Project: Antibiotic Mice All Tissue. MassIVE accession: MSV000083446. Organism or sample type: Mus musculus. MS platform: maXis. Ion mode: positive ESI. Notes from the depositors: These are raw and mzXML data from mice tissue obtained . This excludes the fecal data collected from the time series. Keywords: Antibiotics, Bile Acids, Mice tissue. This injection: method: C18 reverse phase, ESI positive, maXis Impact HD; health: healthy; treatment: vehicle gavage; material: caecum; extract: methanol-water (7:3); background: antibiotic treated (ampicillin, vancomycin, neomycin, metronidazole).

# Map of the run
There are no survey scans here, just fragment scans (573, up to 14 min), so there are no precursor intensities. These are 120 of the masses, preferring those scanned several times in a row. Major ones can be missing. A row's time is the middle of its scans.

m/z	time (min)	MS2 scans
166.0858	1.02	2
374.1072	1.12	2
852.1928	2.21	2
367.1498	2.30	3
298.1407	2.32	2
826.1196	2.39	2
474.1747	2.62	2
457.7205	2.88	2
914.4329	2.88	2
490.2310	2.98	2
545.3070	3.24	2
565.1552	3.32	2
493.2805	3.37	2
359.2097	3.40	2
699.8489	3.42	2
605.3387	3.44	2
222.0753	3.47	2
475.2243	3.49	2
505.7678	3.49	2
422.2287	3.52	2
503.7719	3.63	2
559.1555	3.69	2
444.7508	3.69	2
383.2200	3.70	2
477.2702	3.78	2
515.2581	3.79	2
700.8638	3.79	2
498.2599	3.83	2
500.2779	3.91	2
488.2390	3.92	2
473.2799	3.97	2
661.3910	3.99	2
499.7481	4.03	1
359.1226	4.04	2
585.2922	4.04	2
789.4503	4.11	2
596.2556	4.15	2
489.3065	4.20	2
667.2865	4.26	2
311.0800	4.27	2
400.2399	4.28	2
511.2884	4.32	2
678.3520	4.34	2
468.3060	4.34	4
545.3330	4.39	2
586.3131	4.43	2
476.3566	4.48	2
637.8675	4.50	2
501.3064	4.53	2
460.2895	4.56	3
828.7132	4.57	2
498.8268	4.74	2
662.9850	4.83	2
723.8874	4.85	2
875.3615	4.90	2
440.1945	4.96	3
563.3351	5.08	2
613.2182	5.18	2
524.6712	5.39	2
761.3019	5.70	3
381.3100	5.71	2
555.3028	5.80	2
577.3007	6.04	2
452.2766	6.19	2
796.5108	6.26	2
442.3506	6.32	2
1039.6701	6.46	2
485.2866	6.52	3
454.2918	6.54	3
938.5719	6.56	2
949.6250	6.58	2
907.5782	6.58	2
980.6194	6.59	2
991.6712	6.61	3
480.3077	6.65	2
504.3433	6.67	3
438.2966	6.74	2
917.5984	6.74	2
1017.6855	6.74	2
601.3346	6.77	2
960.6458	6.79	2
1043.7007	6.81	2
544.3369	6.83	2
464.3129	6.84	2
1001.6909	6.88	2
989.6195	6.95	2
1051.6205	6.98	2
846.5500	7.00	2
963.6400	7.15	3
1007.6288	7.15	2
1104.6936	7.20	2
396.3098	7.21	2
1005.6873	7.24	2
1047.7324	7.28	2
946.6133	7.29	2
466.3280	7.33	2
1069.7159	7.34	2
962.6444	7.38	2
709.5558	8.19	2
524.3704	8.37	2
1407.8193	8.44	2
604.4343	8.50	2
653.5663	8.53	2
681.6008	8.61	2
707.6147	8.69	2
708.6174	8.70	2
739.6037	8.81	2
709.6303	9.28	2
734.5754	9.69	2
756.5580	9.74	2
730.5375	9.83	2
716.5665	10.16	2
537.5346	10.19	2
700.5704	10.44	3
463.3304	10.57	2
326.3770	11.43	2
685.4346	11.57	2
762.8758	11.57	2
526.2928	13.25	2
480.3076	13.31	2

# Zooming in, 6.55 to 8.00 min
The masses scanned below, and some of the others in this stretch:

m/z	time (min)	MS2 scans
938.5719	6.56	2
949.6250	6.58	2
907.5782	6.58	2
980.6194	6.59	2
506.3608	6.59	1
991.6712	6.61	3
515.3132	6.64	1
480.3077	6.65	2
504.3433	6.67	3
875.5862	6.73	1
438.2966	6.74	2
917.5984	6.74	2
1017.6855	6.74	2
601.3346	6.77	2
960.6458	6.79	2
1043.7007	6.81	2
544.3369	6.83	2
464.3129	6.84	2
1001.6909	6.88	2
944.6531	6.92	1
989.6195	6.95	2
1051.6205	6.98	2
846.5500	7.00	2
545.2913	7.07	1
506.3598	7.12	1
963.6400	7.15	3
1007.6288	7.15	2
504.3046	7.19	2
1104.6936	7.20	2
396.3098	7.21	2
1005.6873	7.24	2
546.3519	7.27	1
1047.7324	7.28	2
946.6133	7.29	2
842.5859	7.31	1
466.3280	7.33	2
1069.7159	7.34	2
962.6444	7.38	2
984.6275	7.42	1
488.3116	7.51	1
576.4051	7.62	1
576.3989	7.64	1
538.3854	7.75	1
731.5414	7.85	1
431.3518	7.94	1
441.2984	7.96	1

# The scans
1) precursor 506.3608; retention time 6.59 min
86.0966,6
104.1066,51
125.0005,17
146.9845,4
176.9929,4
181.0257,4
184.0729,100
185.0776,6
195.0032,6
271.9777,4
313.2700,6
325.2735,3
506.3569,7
Tentatively the lipid LPC O-18:2 (C26H52NO6P, [M+H]+). Estimated probability 0.69.
Annotated peaks: 86.0966 = C5H12N+; 104.1066 = C5H14NO+; 125.0005 = C2H6O4P+; 184.0729 = C5H15NO4P+; 506.3569 = C26H53NO6P+ (precursor)

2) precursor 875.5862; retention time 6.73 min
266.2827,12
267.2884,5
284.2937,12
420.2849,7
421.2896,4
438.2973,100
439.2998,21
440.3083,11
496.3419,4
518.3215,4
Ion formula probably C42H89N2O12P2+. Another ion of the same compound would help confirm this. Estimated probability 0.76.
Annotated peaks: 266.2827 = C18H36N+; 284.2937 = C18H38NO+; 420.2849 = C21H43NO5P+

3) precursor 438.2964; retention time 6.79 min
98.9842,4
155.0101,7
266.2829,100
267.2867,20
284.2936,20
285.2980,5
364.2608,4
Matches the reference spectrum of LPE O-16:1: C21H44NO6P, ion [M+H]+. Double-bond position and branching are not determined. Belongs to ether lysophosphatidylethanolamine.
Annotated peaks: 98.9842 = H4O4P+; 155.0101 = C3H8O5P+; 266.2829 = C18H36N+; 284.2936 = C18H38NO+; 364.2608 = C18H39NO4P+ loss of C3H6O2

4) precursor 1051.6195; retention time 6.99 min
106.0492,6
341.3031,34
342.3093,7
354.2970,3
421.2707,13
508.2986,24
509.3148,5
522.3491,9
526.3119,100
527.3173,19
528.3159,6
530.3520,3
Composition C48H97N2O18P2+; not identified further. Much of the strong signal is not assigned to this ion.

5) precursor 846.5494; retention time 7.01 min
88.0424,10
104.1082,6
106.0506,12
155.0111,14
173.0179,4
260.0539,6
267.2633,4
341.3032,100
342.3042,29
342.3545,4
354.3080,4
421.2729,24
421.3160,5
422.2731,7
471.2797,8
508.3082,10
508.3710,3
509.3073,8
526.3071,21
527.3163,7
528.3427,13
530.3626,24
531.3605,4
Likely formula C44H80NO12P ([M+H]+, ion C44H81NO12P+). Estimated probability 0.79. Likely class: Glycerophospholipids.
Annotated peaks: 106.0506 = C3H8NO3+; 155.0111 = C3H8O5P+; 341.3032 = C21H41O3+; 421.3160 = C22H45O7+; 422.2731 = C20H40NO8+; 509.3073 = C28H45O8+; 526.3071 = C28H47O7P+•; 527.3163 = C28H48O7P+; 528.3427 = C28H51NO6P+; 530.3626 = C28H53NO6P+

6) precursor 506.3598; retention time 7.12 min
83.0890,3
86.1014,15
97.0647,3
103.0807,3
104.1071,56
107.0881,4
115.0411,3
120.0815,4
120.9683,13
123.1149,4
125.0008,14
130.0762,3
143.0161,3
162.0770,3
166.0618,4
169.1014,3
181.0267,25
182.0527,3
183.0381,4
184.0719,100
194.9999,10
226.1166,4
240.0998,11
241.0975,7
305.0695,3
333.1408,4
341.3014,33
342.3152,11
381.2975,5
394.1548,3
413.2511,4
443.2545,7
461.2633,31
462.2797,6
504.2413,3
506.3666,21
Tentatively the lipid LPC O-18:2 (C26H52NO6P, [M+H]+). Estimated probability 0.54.
Annotated peaks: 104.1071 = C5H14NO+; 120.0815 = C8H10N+; 120.9683 = C2H2O4P+; 125.0008 = C2H6O4P+; 181.0267 = C5H10O5P+; 184.0719 = C5H15NO4P+; 240.0998 = C8H19NO5P+; 241.0975 = C12H18O3P+; 342.3152 = C24H40N+

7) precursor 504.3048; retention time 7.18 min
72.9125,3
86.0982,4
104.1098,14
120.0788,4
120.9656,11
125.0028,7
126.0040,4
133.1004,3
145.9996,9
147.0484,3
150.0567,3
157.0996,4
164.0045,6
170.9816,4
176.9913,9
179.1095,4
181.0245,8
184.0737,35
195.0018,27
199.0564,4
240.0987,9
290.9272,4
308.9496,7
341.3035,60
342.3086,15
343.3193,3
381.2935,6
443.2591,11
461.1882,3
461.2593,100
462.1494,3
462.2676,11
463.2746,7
Composition C23H48NNaO7P+; not identified further. This scan alone may not settle the call.

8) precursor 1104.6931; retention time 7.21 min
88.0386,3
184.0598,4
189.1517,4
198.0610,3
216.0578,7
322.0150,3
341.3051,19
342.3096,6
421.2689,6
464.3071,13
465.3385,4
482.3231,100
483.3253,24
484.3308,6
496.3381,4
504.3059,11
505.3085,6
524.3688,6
Tentatively the lipid LPC 20:4 (C28H50NO7P, [2M+NH4]+). Another ion of the same compound would help confirm this. Estimated probability 0.59.
Annotated peaks: 184.0598 = C8H10NO4+

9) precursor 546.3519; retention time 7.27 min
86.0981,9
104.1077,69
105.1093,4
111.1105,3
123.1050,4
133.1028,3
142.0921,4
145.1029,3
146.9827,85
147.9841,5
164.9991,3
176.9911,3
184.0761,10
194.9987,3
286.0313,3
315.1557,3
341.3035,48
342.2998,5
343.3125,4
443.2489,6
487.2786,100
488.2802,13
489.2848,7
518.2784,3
Lipid LPC 18:0 (C26H54NO7P, [M+Na]+), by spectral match.
Annotated peaks: 104.1077 = C5H14NO+; 146.9827 = C2H5NaO4P+; 176.9911 = C3H7NaO5P+; 184.0761 = C12H10NO+; 341.3035 = C21H41O3+; 487.2786 = C23H45NaO7P+ loss of C3H9N

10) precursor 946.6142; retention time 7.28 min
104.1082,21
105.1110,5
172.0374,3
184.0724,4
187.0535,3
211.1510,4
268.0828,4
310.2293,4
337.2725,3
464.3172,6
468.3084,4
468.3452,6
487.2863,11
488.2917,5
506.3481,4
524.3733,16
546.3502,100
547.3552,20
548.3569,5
Ion formula probably C46H94NO14P2+. Another ion of the same compound would help confirm this.

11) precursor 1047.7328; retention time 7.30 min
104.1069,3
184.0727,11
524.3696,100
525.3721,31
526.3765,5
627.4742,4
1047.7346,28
Comes out with scan 9, and together they fit one molecule, C26H54NO7P, as [M+Na]+ there and [2M+H]+ here. That would make the ion C52H109N2O14P2+.

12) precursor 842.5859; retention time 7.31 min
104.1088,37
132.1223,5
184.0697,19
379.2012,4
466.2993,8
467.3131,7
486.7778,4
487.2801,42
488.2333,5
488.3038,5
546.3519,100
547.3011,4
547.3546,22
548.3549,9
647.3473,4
Ion formula probably C46H85NO10P+. This scan alone may not settle the call. Estimated probability 0.76.
Annotated peaks: 379.2012 = C21H32O4P+; 467.3131 = C23H48O7P+; 487.2801 = C25H44O7P+; 547.3011 = C27H48O9P+

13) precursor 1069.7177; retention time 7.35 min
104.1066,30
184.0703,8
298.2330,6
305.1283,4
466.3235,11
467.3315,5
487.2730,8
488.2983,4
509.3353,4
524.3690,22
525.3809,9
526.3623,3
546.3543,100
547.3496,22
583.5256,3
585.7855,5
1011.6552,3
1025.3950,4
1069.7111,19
Comes out with scan 9, and the two masses fit one molecule, C26H54NO7P, as [M+Na]+ there and [2M+Na]+ here. The ion is then C52H108N2NaO14P2+.

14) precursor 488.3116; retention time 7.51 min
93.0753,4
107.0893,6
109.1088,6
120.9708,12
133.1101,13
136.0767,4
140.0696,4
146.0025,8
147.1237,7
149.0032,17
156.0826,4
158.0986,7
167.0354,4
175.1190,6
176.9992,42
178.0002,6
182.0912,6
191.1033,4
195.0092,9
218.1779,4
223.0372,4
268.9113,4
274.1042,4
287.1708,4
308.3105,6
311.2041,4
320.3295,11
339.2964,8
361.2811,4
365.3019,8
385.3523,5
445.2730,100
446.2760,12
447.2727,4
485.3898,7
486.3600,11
Ion formula probably C23H48NNaO6P+.

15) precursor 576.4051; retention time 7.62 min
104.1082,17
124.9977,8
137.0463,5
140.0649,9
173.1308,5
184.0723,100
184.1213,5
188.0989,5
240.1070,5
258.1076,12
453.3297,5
Probably LPC 22:2 or its isomer PC O-22:2, C30H58NO7P, as [M+H]+. This scan alone may not settle the call. Estimated probability 0.76.
Annotated peaks: 184.0723 = C5H15NO4P+

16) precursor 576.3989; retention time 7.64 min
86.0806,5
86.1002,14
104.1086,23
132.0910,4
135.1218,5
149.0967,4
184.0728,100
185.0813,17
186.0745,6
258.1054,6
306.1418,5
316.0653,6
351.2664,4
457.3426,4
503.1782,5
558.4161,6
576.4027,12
Probably LPC 22:2 or its isomer PC O-22:2, C30H58NO7P, as [M+H]+. Estimated probability 0.78.
Annotated peaks: 149.0967 = C10H13O+; 184.0728 = C5H15NO4P+; 185.0813 = C9H13O4+; 351.2664 = C18H40O4P+; 457.3426 = C26H50O4P+; 576.4027 = C30H59NO7P+ (precursor)

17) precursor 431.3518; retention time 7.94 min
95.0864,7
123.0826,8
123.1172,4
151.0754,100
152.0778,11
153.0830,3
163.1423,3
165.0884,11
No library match. Tentative formulas, best first: C28H47O3+, score 0.60. Under C28H47O3+: assigned ions: 151.0754 C9H11O2+, 123.1172 C9H15+, 95.0864 C7H11+.

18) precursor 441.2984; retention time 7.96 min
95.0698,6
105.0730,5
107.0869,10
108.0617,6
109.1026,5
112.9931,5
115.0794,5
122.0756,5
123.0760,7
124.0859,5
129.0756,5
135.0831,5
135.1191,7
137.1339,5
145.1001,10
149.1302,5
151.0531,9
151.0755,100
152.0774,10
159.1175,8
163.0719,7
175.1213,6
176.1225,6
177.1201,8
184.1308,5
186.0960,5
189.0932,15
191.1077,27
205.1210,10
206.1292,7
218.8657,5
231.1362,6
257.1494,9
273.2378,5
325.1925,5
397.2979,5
Ion formula probably C28H41O4+. Estimated probability 0.80.
Annotated peaks: 145.1001 = C11H13+; 151.0531 = C12H7+; 151.0755 = C9H11O2+; 159.1175 = C12H15+; 191.1077 = C12H15O2+; 205.1210 = C13H17O2+; 231.1362 = C15H19O2+; 325.1925 = C25H25+

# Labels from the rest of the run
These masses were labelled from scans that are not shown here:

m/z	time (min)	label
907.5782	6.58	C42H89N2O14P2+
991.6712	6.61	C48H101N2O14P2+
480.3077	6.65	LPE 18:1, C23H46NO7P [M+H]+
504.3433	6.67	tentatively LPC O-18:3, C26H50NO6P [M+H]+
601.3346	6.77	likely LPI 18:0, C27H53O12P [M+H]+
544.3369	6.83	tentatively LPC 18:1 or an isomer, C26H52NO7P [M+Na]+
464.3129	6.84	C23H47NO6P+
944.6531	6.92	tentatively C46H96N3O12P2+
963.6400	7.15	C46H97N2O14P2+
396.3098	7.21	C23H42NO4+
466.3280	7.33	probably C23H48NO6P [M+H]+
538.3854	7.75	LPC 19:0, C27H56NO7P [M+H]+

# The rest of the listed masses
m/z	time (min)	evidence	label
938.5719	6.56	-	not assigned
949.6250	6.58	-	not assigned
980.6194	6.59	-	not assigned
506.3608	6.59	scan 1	tentatively LPC O-18:2, C26H52NO6P [M+H]+
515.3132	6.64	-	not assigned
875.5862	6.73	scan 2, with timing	probably [2M+H]+ of the molecule that gives 438.2966 (putatively LPE O-16:1)
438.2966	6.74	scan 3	putatively LPE O-16:1, C21H44NO6P [M+H]+
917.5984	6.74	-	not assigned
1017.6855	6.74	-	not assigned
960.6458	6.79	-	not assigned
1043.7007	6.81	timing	probably [2M+H]+ of the molecule that gives 544.3369 (tentatively LPC 18:1 or an isomer)
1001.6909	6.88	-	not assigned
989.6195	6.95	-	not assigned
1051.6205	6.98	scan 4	probably C48H97N2O18P2+ (the spectrum may be mixed)
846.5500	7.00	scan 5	probably C44H80NO12P [M+H]+
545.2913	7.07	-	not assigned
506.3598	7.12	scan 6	tentatively LPC O-18:2, C26H52NO6P [M+H]+
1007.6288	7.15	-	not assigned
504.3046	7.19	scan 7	probably C23H48NNaO7P+
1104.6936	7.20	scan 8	tentatively LPC 20:4, C28H50NO7P [2M+NH4]+
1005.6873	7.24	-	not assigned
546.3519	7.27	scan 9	putatively LPC 18:0, C26H54NO7P [M+Na]+
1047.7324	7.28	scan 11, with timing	probably [2M+H]+ of the molecule that gives 546.3519 (putatively LPC 18:0)
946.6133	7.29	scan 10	tentatively C46H94NO14P2+
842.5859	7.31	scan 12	tentatively C46H85NO10P+
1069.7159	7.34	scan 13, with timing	probably [2M+Na]+ of the molecule that gives 546.3519 (putatively LPC 18:0)
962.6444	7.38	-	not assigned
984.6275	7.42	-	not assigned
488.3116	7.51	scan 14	tentatively C23H48NNaO6P+
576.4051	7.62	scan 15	likely LPC 22:2 or its isomer PC O-22:2, C30H58NO7P [M+H]+
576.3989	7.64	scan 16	likely LPC 22:2 or its isomer PC O-22:2, C30H58NO7P [M+H]+
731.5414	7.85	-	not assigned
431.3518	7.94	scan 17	not assigned
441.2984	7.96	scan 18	tentatively C28H41O4+

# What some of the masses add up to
- At 6.74 min, 2 masses probably come from one molecule, putatively LPE O-16:1 (C21H44NO6P): 438.2966 [M+H]+ and 875.5862 [2M+H]+.
- At 6.83 min, 2 masses probably come from one molecule, tentatively LPC 18:1 or an isomer (C26H52NO7P): 544.3369 [M+Na]+ and 1043.7007 [2M+H]+.
- At 7.27 min, 3 masses probably come from one molecule, putatively LPC 18:0 (C26H54NO7P): 546.3519 [M+Na]+, 1047.7324 [2M+H]+ and 1069.7159 [2M+Na]+.